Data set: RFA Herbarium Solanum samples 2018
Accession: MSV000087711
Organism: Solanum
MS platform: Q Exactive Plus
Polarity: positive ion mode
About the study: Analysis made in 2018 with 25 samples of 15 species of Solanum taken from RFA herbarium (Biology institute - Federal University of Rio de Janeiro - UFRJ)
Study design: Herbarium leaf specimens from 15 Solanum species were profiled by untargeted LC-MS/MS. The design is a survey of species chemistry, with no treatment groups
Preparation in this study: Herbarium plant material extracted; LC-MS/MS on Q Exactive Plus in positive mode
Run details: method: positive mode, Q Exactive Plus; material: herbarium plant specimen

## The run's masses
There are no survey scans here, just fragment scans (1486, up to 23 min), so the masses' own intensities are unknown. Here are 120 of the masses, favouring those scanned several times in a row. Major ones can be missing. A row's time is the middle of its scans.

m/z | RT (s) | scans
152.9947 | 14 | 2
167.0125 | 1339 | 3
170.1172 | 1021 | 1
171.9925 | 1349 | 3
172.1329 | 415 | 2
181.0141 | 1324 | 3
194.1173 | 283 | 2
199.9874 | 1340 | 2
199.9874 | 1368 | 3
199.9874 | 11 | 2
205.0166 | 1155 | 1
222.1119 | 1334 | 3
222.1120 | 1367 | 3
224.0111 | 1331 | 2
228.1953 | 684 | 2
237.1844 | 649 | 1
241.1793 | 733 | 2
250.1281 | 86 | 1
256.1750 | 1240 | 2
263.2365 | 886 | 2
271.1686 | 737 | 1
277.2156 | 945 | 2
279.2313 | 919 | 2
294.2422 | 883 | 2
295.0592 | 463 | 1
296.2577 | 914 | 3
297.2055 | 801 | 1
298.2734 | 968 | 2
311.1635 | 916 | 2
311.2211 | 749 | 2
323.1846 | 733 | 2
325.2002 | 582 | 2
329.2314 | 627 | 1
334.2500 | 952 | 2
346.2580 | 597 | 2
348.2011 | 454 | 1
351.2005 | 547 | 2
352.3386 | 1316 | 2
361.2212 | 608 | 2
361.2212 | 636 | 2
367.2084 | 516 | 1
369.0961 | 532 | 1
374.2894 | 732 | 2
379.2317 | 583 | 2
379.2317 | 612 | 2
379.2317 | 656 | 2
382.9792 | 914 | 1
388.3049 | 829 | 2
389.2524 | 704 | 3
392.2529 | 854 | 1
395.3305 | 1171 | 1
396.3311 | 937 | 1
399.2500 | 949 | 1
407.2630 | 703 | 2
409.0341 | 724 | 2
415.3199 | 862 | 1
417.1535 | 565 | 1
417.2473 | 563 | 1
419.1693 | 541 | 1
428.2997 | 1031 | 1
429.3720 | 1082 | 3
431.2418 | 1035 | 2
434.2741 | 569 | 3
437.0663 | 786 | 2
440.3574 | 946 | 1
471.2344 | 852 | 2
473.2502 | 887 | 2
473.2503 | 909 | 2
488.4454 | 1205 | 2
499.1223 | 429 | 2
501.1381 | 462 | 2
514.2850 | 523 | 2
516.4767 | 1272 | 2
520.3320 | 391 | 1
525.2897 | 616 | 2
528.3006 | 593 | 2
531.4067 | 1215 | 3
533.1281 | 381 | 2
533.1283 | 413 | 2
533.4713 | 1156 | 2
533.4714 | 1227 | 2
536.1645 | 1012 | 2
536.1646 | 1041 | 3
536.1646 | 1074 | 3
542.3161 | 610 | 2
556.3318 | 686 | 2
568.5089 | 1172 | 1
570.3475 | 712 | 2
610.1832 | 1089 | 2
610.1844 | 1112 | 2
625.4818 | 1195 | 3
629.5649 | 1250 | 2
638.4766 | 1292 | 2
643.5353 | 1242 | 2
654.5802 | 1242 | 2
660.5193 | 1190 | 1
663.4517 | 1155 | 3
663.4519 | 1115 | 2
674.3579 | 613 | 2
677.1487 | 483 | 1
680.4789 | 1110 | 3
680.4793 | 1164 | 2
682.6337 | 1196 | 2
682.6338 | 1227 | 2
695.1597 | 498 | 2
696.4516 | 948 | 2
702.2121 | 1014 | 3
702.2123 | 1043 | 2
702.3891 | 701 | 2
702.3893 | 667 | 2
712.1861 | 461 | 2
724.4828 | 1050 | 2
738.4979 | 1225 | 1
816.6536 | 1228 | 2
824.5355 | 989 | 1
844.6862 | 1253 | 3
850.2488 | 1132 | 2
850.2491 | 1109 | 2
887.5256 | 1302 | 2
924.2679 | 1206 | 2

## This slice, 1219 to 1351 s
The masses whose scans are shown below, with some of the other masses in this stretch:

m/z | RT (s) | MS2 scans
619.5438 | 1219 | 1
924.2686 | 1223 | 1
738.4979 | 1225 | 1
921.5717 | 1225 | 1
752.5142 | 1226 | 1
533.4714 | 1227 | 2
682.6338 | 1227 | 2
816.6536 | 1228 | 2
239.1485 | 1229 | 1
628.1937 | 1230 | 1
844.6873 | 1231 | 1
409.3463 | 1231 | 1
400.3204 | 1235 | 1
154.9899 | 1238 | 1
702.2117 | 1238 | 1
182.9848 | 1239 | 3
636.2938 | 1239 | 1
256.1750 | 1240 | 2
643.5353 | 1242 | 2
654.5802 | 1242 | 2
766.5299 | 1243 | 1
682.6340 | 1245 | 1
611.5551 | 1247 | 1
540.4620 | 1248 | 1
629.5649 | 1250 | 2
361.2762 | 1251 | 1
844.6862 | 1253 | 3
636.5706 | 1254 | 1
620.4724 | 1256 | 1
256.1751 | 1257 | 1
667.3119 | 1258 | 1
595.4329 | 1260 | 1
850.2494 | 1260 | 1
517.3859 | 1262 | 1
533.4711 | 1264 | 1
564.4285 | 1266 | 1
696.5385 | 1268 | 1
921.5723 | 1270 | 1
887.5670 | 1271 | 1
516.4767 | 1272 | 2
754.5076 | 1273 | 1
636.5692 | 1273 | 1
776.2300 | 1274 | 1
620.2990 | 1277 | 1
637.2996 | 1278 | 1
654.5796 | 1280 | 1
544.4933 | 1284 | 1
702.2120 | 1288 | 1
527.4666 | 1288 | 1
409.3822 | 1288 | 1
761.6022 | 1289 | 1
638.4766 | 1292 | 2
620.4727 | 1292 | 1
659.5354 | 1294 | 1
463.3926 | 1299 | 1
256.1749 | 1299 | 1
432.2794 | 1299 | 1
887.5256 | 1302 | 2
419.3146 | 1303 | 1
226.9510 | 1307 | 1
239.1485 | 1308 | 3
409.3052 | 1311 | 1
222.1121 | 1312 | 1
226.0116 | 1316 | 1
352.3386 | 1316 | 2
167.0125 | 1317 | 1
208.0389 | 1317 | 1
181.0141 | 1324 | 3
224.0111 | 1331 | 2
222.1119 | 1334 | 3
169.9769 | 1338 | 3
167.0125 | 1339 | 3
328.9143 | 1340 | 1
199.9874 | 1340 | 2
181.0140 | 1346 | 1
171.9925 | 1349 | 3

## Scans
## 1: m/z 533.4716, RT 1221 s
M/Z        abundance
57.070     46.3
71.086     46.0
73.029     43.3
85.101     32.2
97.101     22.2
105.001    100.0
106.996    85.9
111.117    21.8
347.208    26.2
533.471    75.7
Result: Fragments with one fitting formula: 111.117 C8H15+, 97.101 C7H13+, 85.101 C6H13+, 71.086 C5H11+.

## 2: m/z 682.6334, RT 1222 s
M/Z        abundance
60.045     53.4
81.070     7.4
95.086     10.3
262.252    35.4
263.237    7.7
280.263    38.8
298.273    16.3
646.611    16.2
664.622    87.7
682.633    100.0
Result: C42H84NO5+; most likely C42H83NO5 as [M+H]+. No structure assigned. (p = 0.98).
Assigned peaks: 682.633: C42H84NO5+ precursor; 664.622: C42H82NO4+ (H2O lost); 646.611: C42H80NO3+ (2 H2O lost); 298.273: C18H36NO2+; 280.263: C18H34NO+; 263.237: C18H31O+; 262.252: C18H32N+; 95.086: C7H11+; 81.070: C6H9+; 60.045: C2H6NO+

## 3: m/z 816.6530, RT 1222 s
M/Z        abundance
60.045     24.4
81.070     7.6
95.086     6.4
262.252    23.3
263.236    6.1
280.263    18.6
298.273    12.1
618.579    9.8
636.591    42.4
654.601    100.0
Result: Tentatively the lipid HexCer 40:1;O4 (C46H89NO10, [M+H]+). (p = 0.66).
Assigned peaks: 654.601: C40H80NO5+; 636.591: C40H78NO4+; 618.579: C40H76NO3+; 298.273: C18H36NO2+; 280.263: C18H34NO+; 263.236: C18H31O+; 262.252: C18H32N+; 95.086: C7H11+; 81.070: C6H9+; 60.045: C2H6NO+

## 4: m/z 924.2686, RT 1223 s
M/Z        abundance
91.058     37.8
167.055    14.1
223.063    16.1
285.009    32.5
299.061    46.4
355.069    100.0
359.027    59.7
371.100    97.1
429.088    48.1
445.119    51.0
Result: Likely siloxane background ion. (p = 0.95)

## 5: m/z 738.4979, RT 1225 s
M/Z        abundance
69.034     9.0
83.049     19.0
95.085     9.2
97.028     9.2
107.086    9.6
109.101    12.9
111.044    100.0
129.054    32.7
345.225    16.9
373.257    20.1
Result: Ranked ion formulas (unconfirmed): C37H72NO13+ 0.67. Under C37H72NO13+: assigned product ions: 373.257 C20H37O6+, 345.225 C18H33O6+, 129.054 C6H9O3+, 111.044 C6H7O2+, 109.101 C8H13+, 107.086 C8H11+, 97.028 C5H5O2+, 95.085 C7H11+, 83.049 C5H7O+, 69.034 C4H5O+.

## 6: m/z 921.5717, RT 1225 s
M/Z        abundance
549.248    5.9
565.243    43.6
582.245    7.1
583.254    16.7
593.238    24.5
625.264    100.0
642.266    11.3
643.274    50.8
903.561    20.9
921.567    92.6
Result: Tentative composition C55H77N4O8+. (p = 0.57).
Assigned peaks: 921.567: C55H77N4O8+ precursor; 903.561: C55H75N4O7+ (H2O lost); 643.274: C35H39N4O8+; 642.266: C35H38N4O8+•; 625.264: C35H37N4O7+; 593.238: C34H33N4O6+; 583.254: C33H35N4O6+; 565.243: C33H33N4O5+

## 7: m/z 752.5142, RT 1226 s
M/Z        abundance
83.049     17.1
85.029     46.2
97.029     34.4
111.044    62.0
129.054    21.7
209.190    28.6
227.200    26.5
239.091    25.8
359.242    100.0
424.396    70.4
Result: C38H74NO13+; most likely C38H70O13 as [M+NH4]+. No structure assigned. (p = 1.00).
Assigned peaks: 359.242: C19H35O6+; 239.091: C12H15O5+; 227.200: C14H27O2+; 209.190: C14H25O+; 129.054: C6H9O3+; 111.044: C6H7O2+; 97.029: C5H5O2+; 85.029: C4H5O2+; 83.049: C5H7O+

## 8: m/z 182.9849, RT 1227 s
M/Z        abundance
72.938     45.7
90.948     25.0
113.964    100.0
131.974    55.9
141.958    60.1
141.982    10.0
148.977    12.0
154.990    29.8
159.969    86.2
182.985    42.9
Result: Likely inorganic or metal-containing ion. (p = 0.80)

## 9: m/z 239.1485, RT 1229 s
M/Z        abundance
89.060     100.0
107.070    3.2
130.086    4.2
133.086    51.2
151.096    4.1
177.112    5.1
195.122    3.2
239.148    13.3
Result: Likely pentaethylene glycol, OCCOCCOCCOCCOCCO (C10H22O6, [M+H]+). (p = 0.90).
Structure candidates for C10H22O6 [M+H]+, most likely first: pentaethylene glycol, OCCOCCOCCOCCOCCO 90%; not listed 10%
Assigned peaks: 239.148: C10H23O6+ precursor; 177.112: C8H17O4+ from *CCOCCOCCOCCO; 151.096: C6H15O4+ from *OCCOCCOCCO; 133.086: C6H13O3+ from *CCOCCOCCO; 89.060: C4H9O2+ from *CCOCCO

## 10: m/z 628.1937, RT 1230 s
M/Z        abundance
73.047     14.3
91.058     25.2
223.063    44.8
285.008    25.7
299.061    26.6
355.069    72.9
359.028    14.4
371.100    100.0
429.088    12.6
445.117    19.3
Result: Likely siloxane background ion. (p = 0.95)

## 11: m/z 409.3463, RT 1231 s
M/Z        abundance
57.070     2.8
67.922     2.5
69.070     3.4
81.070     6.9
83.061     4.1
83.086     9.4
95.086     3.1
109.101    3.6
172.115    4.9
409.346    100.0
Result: Tentative composition C29H45O+. A better scan would help confirm this. (p = 0.89).
Assigned peaks: 409.346: C29H45O+ precursor; 109.101: C8H13+; 95.086: C7H11+; 83.086: C6H11+; 81.070: C6H9+; 69.070: C5H9+; 57.070: C4H9+

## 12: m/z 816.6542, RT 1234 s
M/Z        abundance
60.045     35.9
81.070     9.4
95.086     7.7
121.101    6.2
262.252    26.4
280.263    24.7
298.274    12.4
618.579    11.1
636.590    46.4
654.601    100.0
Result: Tentatively the lipid HexCer 40:1;O4 (C46H89NO10, [M+H]+). (p = 0.66).
Assigned peaks: 654.601: C40H80NO5+; 636.590: C40H78NO4+; 618.579: C40H76NO3+; 298.274: C18H36NO2+; 280.263: C18H34NO+; 262.252: C18H32N+; 121.101: C9H13+; 95.086: C7H11+; 81.070: C6H9+; 60.045: C2H6NO+

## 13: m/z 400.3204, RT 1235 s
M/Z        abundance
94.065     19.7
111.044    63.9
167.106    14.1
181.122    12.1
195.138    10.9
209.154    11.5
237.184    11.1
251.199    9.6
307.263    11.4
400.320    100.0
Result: Tentative composition C26H42NO2+. (p = 0.59).
Assigned peaks: 400.320: C26H42NO2+ precursor; 307.263: C20H35O2+ (C6H7N lost); 237.184: C15H25O2+; 209.154: C13H21O2+; 195.138: C12H19O2+; 181.122: C11H17O2+; 167.106: C10H15O2+; 111.044: C6H7O2+; 94.065: C6H8N+

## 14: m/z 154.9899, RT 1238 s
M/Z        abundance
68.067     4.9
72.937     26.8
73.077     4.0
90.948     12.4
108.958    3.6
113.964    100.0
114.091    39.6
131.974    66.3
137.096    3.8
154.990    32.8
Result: Likely inorganic or metal-containing ion. (p = 0.80)

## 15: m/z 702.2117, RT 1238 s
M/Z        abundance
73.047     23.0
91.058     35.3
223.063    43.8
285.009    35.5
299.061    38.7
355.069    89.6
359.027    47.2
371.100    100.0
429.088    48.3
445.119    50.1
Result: Likely siloxane background ion. (p = 0.95)

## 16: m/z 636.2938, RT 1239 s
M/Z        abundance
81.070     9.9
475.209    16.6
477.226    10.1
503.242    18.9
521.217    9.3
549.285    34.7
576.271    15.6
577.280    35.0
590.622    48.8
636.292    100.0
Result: Fragments with one fitting formula: 81.070 C6H9+.

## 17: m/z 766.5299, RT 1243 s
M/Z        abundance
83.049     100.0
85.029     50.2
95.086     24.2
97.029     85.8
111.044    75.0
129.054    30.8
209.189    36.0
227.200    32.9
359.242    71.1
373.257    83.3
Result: Fragments with one fitting formula: 129.054 C6H9O3+, 111.044 C6H7O2+, 97.029 C5H5O2+, 95.086 C7H11+, 85.029 C4H5O2+, 83.049 C5H7O+.

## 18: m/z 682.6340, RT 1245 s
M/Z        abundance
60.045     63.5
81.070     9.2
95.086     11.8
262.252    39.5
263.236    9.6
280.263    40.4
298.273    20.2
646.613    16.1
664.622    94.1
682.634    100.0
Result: C42H84NO5+; most likely C42H83NO5 as [M+H]+. No structure assigned. (p = 0.98).
Assigned peaks: 682.634: C42H84NO5+ precursor; 664.622: C42H82NO4+ (H2O lost); 646.613: C42H80NO3+ (2 H2O lost); 298.273: C18H36NO2+; 280.263: C18H34NO+; 263.236: C18H31O+; 262.252: C18H32N+; 95.086: C7H11+; 81.070: C6H9+; 60.045: C2H6NO+

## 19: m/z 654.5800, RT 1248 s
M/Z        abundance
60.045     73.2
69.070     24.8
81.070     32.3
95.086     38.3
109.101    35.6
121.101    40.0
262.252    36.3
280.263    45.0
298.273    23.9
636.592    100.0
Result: Fragments with one fitting formula: 121.101 C9H13+, 109.101 C8H13+, 95.086 C7H11+, 81.070 C6H9+.

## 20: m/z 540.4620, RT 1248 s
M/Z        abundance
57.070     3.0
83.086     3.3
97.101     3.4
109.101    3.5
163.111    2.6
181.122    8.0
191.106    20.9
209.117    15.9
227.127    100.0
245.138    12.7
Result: Ranked ion formulas (unconfirmed): C32H62NO5+ 0.83. Under C32H62NO5+: peaks explained: 245.138 C12H21O5+, 227.127 C12H19O4+, 209.117 C12H17O3+, 191.106 C12H15O2+, 181.122 C11H17O2+.

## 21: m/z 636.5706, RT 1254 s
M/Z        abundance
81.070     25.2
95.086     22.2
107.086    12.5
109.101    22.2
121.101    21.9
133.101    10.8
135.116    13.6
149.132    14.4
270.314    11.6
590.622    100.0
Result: C43H74NO2+; most likely C43H70O2 as [M+NH4]+. No structure assigned. (p = 0.72).
Assigned peaks: 270.314: C18H40N+; 149.132: C11H17+; 135.116: C10H15+; 133.101: C10H13+; 121.101: C9H13+; 109.101: C8H13+; 107.086: C8H11+; 95.086: C7H11+; 81.070: C6H9+

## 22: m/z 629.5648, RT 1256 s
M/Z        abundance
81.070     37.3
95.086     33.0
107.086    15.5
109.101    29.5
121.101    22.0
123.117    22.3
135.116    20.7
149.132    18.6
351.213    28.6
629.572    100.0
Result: Ranked ion formulas (unconfirmed): C45H73O+ 0.85. Top candidate: [M+H]+ of C45H72O. Under C45H73O+: assigned product ions: 149.132 C11H17+, 135.116 C10H15+, 123.117 C9H15+, 121.101 C9H13+, 109.101 C8H13+, 107.086 C8H11+, 95.086 C7H11+, 81.070 C6H9+.

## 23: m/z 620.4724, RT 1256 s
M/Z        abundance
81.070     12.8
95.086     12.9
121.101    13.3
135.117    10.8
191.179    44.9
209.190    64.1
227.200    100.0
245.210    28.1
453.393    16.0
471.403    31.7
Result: C33H66NO9+; most likely C33H62O9 as [M+NH4]+. No structure assigned. (p = 0.99).
Structure candidates for C33H62O9 [M+NH4]+, most likely first: CCCCCCCCCCCC(CC(=O)O)OC(=O)CC(CCCCCCCCCCC)OC1OCC(O)C(O)C1O 10%; O=C(O)CCCCCCCCCCCCCOC(=O)CCCCCCCCCCCCCOC1OCC(O)C(O)C1O (in silico) 3%; not listed 87%
Assigned peaks: 471.403: C28H55O5+; 453.393: C28H53O4+; 245.210: C14H29O3+; 227.200: C14H27O2+; 209.190: C14H25O+; 191.179: C14H23+; 135.117: C10H15+; 121.101: C9H13+; 95.086: C7H11+; 81.070: C6H9+

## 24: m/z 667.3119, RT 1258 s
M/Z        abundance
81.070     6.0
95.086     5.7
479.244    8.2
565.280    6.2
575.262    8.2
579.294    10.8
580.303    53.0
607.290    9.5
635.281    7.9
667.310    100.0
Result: Tentative composition C38H43N4O7+. (p = 0.57).
Structure candidates for C38H42N4O7 [M+H]+, most likely first: C=Cc1c2[nH]c(c1C)C=C1N=C(C(=C(O)C(=O)OC)C3=NC(=CC4=NC(=C2)C(C)=C4CC)C(C)=C3C(=O)OC)C(CCC(=O)OCC)C1C 9%; CCC1=C(C)C2=NC1=CC1=NC(=C(C(=O)C(=O)OC)C3=NC(=CC4=NC(=C2)C(CC)=C4C)C(C)C3CCCC(=O)OC)C(C(=O)OC)=C1C (in silico) 4%; not listed 87%
Assigned peaks: 667.310: C38H43N4O7+ precursor; 607.290: C36H39N4O5+ (C2H4O2 lost); 579.294: C35H39N4O4+ (C3H4O3 lost); 575.262: C32H37N3O7+•; 565.280: C34H37N4O4+; 479.244: C30H31N4O2+; 95.086: C7H11+; 81.070: C6H9+

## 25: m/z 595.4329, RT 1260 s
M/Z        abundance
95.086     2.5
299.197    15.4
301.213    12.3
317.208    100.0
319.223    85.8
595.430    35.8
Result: C36H60NaO5+; most likely C36H60O5 as [M+Na]+. No structure assigned. (p = 0.82).
Assigned peaks: 595.430: C36H60NaO5+ precursor; 319.223: C18H32NaO3+; 317.208: C18H30NaO3+; 301.213: C18H30NaO2+; 299.197: C18H28NaO2+

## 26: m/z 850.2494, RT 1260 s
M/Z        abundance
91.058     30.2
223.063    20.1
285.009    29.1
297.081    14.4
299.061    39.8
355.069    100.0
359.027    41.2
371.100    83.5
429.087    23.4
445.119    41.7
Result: Likely siloxane background ion. (p = 0.95)

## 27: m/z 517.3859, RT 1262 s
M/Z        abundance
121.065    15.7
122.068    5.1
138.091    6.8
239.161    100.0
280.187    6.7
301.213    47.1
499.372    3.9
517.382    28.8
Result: Ranked ion formulas (unconfirmed): C30H54NaO5+ 0.18. Fragments with one fitting formula: 138.091 C8H12NO+, 121.065 C8H9O+.

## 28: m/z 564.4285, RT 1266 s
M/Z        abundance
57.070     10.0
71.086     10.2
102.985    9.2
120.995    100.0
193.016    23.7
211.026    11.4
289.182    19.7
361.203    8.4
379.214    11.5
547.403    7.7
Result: The ion is C30H62NO6S+. (p = 0.98). Likely class: Carboxylic acids and derivatives.
Assigned peaks: 547.403: C30H59O6S+ (NH3 lost); 379.214: C18H35O6S+; 289.182: C15H29O3S+; 193.016: C6H9O5S+; 120.995: C3H5O3S+; 102.985: C3H3O2S+; 71.086: C5H11+; 57.070: C4H9+

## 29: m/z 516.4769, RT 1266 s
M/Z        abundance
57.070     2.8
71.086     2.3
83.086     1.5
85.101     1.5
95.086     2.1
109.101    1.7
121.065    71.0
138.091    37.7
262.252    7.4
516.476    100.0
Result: [M+H]+ of C34H61NO2; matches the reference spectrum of CCCCCCCCCCCCCCCCCCCCCCCCCC(=O)NCCc1ccc(O)cc1. Chain isomers are possible.
Assigned peaks: 516.476: C34H62NO2+ precursor; 138.091: C8H12NO+; 121.065: C8H9O+; 109.101: C8H13+; 95.086: C7H11+; 85.101: C6H13+; 83.086: C6H11+; 71.086: C5H11+; 57.070: C4H9+

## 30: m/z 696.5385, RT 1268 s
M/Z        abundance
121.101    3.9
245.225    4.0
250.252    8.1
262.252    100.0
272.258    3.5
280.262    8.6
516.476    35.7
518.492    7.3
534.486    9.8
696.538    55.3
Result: The ion is C40H74NO8+. (p = 1.00).
Assigned peaks: 696.538: C40H74NO8+ precursor; 534.486: C34H64NO3+; 518.492: C34H64NO2+; 516.476: C34H62NO2+; 280.262: C18H34NO+; 262.252: C18H32N+; 250.252: C17H32N+

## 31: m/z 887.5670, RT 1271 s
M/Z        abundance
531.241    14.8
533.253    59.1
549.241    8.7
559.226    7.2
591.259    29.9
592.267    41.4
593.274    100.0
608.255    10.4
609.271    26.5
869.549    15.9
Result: Tentative composition C55H75N4O6+. (p = 0.57).
Assigned peaks: 609.271: C35H37N4O6+; 593.274: C35H37N4O5+; 591.259: C35H35N4O5+; 533.253: C33H33N4O3+; 531.241: C35H33NO4+•

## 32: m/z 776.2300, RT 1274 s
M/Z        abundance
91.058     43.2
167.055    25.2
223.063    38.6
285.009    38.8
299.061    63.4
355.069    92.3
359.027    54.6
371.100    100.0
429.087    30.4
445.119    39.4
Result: Likely siloxane background ion. (p = 0.95)

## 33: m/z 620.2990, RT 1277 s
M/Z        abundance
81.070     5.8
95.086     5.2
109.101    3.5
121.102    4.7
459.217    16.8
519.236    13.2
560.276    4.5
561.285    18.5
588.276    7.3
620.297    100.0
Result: Fragments with one fitting formula: 121.102 C9H13+, 109.101 C8H13+, 95.086 C7H11+, 81.070 C6H9+.

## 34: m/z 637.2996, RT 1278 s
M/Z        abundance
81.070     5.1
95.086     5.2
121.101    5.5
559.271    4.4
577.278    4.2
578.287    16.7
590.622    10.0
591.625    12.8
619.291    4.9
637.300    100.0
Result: C37H41N4O6+; most likely C37H40N4O6 as [M+H]+. No structure assigned. (p = 0.77). Likely class: Tetrapyrroles and derivatives. A better scan would help confirm this.
Assigned peaks: 637.300: C37H41N4O6+ precursor; 619.291: C37H39N4O5+ (H2O lost); 577.278: C35H37N4O4+ (C2H4O2 lost); 121.101: C9H13+; 95.086: C7H11+; 81.070: C6H9+

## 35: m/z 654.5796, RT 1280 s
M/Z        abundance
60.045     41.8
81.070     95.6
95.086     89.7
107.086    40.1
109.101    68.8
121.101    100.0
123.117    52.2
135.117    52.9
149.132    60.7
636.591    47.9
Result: Tentative composition C43H76NO3+. (p = 0.61).
Assigned peaks: 149.132: C11H17+; 135.117: C10H15+; 123.117: C9H15+; 121.101: C9H13+; 109.101: C8H13+; 107.086: C8H11+; 95.086: C7H11+; 81.070: C6H9+

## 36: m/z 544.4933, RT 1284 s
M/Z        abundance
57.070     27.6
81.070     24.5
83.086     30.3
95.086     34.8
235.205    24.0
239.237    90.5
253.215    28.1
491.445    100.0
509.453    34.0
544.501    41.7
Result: C32H66NO5+; most likely C32H62O5 as [M+NH4]+. No structure assigned. (p = 0.99).
Assigned peaks: 491.445: C32H59O3+ (2 H2O + NH3 lost); 253.215: C16H29O2+; 239.237: C16H31O+; 235.205: C16H27O+; 95.086: C7H11+; 83.086: C6H11+; 81.070: C6H9+; 57.070: C4H9+

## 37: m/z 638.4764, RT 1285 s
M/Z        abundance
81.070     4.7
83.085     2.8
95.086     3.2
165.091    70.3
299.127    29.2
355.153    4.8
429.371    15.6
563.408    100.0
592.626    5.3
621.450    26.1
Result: C40H64NO5+; most likely C40H60O5 as [M+NH4]+. No structure assigned. (p = 1.00). Likely class: Prenol lipids.
Assigned peaks: 621.450: C40H61O5+ (NH3 lost); 563.408: C37H55O4+ (C3H9NO lost); 429.371: C29H49O2+; 355.153: C21H23O5+; 299.127: C18H19O4+; 165.091: C10H13O2+; 81.070: C6H9+

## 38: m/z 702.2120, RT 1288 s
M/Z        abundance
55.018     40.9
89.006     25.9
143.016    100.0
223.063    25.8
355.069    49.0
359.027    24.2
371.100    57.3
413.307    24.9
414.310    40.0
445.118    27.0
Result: Not annotated.

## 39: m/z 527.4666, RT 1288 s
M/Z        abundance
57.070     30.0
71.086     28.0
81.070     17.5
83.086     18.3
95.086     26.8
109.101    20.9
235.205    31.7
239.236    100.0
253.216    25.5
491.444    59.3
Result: Elutes with scan 36, and the two masses fit one molecule, C32H62O5, as [M+NH4]+ there and [M+H]+ here. So this ion is probably C32H63O5+.
Assigned peaks: 491.444: C32H59O3+ (2 H2O lost); 253.216: C16H29O2+; 239.236: C16H31O+; 235.205: C16H27O+; 109.101: C8H13+; 95.086: C7H11+; 83.086: C6H11+; 81.070: C6H9+; 71.086: C5H11+; 57.070: C4H9+

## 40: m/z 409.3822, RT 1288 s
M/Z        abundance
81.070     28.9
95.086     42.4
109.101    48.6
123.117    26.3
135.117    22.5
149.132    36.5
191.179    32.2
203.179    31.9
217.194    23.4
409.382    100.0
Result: The ion is C30H49+. (p = 1.00).
Assigned peaks: 409.382: C30H49+ precursor; 217.194: C16H25+; 203.179: C15H23+; 191.179: C14H23+; 149.132: C11H17+; 135.117: C10H15+; 123.117: C9H15+; 109.101: C8H13+; 95.086: C7H11+; 81.070: C6H9+

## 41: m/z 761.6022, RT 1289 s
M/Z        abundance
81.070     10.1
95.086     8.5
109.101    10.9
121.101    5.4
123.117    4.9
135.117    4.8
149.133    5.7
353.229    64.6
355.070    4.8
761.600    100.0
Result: Fragments with one fitting formula: 149.133 C11H17+, 135.117 C10H15+, 123.117 C9H15+, 121.101 C9H13+, 109.101 C8H13+, 95.086 C7H11+, 81.070 C6H9+.

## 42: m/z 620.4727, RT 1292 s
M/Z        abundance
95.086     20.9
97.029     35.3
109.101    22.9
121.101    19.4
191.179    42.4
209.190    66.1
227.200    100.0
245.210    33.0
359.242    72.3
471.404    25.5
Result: C33H66NO9+; most likely C33H62O9 as [M+NH4]+. No structure assigned. (p = 0.98).
Structure candidates for C33H62O9 [M+NH4]+, most likely first: CCCCCCCCCCCC(CC(=O)O)OC(=O)CC(CCCCCCCCCCC)OC1OCC(O)C(O)C1O 10%; O=C(O)CCCCCCCCCCCCCOC(=O)CCCCCCCCCCCCCOC1OCC(O)C(O)C1O (in silico) 3%; not listed 87%
Assigned peaks: 471.404: C28H55O5+; 359.242: C19H35O6+; 245.210: C14H29O3+; 227.200: C14H27O2+; 209.190: C14H25O+; 191.179: C14H23+; 121.101: C9H13+; 109.101: C8H13+; 97.029: C5H5O2+; 95.086: C7H11+

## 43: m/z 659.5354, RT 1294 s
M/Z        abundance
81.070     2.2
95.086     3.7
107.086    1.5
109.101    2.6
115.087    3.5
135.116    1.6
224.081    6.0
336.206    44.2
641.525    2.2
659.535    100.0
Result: Ranked ion formulas (unconfirmed): C43H72NaO3+ 0.25. Fragments with one fitting formula: 115.087 C5H11N2O+, 109.101 C8H13+, 95.086 C7H11+, 81.070 C6H9+.

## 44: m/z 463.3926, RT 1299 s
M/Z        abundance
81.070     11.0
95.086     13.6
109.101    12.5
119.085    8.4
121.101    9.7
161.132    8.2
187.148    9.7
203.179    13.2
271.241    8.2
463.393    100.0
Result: Tentative composition C33H51O+. Another ion of the same compound would help confirm this. (p = 0.67).
Assigned peaks: 463.393: C33H51O+ precursor; 271.241: C20H31+; 203.179: C15H23+; 187.148: C14H19+; 161.132: C12H17+; 121.101: C9H13+; 119.085: C9H11+; 109.101: C8H13+; 95.086: C7H11+; 81.070: C6H9+

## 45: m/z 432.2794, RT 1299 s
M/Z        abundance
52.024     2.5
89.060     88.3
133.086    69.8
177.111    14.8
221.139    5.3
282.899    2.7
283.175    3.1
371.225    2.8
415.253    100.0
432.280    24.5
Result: [M+NH4]+ of C18H38O10: Nonaethylene glycol, OCCOCCOCCOCCOCCOCCOCCOCCOCCO, or an isomer much like it. (p = 0.93). Likely class: Organooxygen compounds.
Structure candidates for C18H38O10 [M+NH4]+, most likely first: Nonaethylene glycol, OCCOCCOCCOCCOCCOCCOCCOCCOCCO 43%; not listed 57%
Assigned peaks: 432.280: C18H42NO10+ precursor; 415.253: C18H39O10+ (NH3 lost); 221.139: C10H21O5+; 177.111: C8H17O4+; 133.086: C6H13O3+; 89.060: C4H9O2+

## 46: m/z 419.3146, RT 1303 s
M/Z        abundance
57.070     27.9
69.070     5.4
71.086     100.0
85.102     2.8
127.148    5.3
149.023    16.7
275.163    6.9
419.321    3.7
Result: Tentatively Diisononyl phthalate, CC(C)CCCCCCOC(=O)c1ccccc1C(=O)OCCCCCCC(C)C or a related isomer (C26H42O4, [M+H]+). (p = 0.57). Likely class: Benzene and substituted derivatives.
Assigned peaks: 275.163: C17H23O3+; 149.023: C8H5O3+; 127.148: C9H19+; 71.086: C5H11+; 69.070: C5H9+; 57.070: C4H9+

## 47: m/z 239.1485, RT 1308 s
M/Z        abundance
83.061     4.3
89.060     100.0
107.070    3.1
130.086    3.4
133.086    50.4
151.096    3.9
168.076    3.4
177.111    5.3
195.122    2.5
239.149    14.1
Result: Likely pentaethylene glycol, OCCOCCOCCOCCOCCO (C10H22O6, [M+H]+). (p = 0.90). Likely class: Organooxygen compounds.
Structure candidates for C10H22O6 [M+H]+, most likely first: pentaethylene glycol, OCCOCCOCCOCCOCCO 90%; not listed 10%
Assigned peaks: 239.149: C10H23O6+ precursor; 177.111: C8H17O4+ from *CCOCCOCCOCCO; 133.086: C6H13O3+ from *CCOCCOCCO; 89.060: C4H9O2+ from *CCOCCO

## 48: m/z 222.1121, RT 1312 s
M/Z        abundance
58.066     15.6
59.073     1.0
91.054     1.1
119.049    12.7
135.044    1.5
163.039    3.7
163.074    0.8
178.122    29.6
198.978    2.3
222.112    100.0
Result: The ion is C12H16NO3+. (p = 1.00).
Structure candidates for C12H16NO3 [M]+, most likely first: C[N+](C)(C)CC(=O)c1ccc(C(=O)O)cc1 (in silico) 9%; C[N+](C)(C)C(C(=O)O)C(=O)c1ccccc1 (in silico) 7%; not listed 84%
Assigned peaks: 222.112: C12H16NO3+ precursor; 178.122: C11H16NO+ (CO2 lost); 163.039: C9H7O3+ (C3H9N lost); 135.044: C8H7O2+ (C4H9NO lost); 119.049: C8H7O+; 58.066: C3H8N+

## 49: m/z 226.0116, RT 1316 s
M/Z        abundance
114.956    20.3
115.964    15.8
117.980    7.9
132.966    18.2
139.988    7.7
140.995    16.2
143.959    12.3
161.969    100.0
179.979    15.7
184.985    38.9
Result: Likely inorganic or metal-containing ion. (p = 0.80)

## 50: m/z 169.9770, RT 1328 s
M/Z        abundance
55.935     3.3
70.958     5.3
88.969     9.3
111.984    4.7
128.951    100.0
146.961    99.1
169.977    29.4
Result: Likely inorganic or metal-containing ion. (p = 0.80)

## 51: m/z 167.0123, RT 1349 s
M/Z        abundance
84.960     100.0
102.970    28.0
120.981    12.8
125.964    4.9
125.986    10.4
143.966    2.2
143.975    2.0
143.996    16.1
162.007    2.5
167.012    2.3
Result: Likely inorganic or metal-containing ion. (p = 0.80)

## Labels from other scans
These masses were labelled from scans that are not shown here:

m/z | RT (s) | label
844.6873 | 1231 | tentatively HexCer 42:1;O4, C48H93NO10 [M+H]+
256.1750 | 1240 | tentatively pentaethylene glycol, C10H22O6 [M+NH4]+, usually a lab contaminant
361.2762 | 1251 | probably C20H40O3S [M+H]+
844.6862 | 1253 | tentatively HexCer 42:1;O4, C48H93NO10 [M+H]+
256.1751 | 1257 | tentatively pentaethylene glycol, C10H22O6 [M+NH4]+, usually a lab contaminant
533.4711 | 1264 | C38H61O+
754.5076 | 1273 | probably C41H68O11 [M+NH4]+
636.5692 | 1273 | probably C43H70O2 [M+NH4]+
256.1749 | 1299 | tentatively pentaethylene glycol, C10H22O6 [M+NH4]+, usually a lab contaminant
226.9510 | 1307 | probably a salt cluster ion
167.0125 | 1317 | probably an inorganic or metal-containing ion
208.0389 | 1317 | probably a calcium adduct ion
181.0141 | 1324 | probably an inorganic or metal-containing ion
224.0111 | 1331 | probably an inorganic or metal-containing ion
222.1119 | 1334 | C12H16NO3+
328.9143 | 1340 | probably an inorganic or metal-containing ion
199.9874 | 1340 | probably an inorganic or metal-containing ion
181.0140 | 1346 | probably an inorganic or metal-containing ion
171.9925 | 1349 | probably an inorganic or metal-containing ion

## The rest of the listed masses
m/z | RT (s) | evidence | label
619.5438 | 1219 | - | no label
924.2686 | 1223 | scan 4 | probably a siloxane background ion
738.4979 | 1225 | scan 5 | no label
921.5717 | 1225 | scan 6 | tentatively C55H77N4O8+
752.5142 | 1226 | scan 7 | probably C38H70O13 [M+NH4]+
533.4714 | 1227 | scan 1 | no label
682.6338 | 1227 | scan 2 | probably C42H83NO5 [M+H]+
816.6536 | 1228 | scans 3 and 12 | tentatively HexCer 40:1;O4, C46H89NO10 [M+H]+
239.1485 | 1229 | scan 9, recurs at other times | likely pentaethylene glycol, C10H22O6 [M+H]+, usually a lab contaminant (perhaps background, or a peak's tail)
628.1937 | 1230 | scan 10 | probably a siloxane background ion
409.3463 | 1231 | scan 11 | tentatively C29H45O+
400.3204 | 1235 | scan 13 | tentatively C26H42NO2+
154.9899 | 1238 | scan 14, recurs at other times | probably an inorganic or metal-containing ion (perhaps background, or a peak's tail)
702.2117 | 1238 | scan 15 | probably a siloxane background ion
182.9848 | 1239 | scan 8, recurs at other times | probably an inorganic or metal-containing ion (perhaps background, or a peak's tail)
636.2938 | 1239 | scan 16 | no label
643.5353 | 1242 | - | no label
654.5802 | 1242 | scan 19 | no label
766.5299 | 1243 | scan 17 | no label
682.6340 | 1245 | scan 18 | probably C42H83NO5 [M+H]+
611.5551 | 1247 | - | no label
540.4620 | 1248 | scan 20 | no label
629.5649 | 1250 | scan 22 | no label
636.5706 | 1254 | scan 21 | probably C43H70O2 [M+NH4]+
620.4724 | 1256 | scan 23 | probably C33H62O9 [M+NH4]+
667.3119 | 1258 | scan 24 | tentatively C38H43N4O7+
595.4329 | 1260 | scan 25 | probably C36H60O5 [M+Na]+
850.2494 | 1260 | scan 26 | probably a siloxane background ion
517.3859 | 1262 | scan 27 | no label
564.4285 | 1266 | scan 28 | C30H62NO6S+
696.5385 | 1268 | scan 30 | C40H74NO8+
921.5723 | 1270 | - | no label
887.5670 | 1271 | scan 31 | tentatively C55H75N4O6+
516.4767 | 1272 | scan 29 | putatively CCCCCCCCCCCCCCCCCCCCCCCCCC(=O)NCCc1ccc(O)cc1 or an isomer, C34H61NO2 [M+H]+
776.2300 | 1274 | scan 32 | probably a siloxane background ion
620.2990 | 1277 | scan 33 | no label
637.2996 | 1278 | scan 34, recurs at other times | probably C37H40N4O6 [M+H]+ (perhaps background, or a peak's tail)
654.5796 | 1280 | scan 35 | tentatively C43H76NO3+
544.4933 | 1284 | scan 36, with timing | probably [M+NH4]+ of the molecule that gives 527.4666 (C32H62O5)
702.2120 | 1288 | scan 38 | no label
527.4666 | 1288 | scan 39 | probably C32H62O5 [M+H]+
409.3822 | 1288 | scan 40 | C30H49+
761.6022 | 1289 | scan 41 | no label
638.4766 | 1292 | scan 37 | probably C40H60O5 [M+NH4]+
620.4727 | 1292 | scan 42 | probably C33H62O9 [M+NH4]+
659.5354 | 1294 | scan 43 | no label
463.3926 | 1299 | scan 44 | tentatively C33H51O+
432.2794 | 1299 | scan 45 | Nonaethylene glycol or an isomer, C18H38O10 [M+NH4]+, usually a lab contaminant
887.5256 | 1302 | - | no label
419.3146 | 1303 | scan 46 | tentatively Diisononyl phthalate or an isomer, C26H42O4 [M+H]+, usually a lab contaminant
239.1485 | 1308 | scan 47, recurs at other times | likely pentaethylene glycol, C10H22O6 [M+H]+, usually a lab contaminant (perhaps background, or a peak's tail)
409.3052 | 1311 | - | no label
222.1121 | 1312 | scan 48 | C12H16NO3+
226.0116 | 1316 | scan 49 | probably an inorganic or metal-containing ion
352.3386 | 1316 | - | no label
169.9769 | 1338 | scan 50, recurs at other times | probably an inorganic or metal-containing ion (perhaps background, or a peak's tail)
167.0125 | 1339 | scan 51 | probably an inorganic or metal-containing ion

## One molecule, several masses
- At 1288 s, 2 masses probably come from one molecule, C32H62O5: 527.4666 [M+H]+ and 544.4933 [M+NH4]+.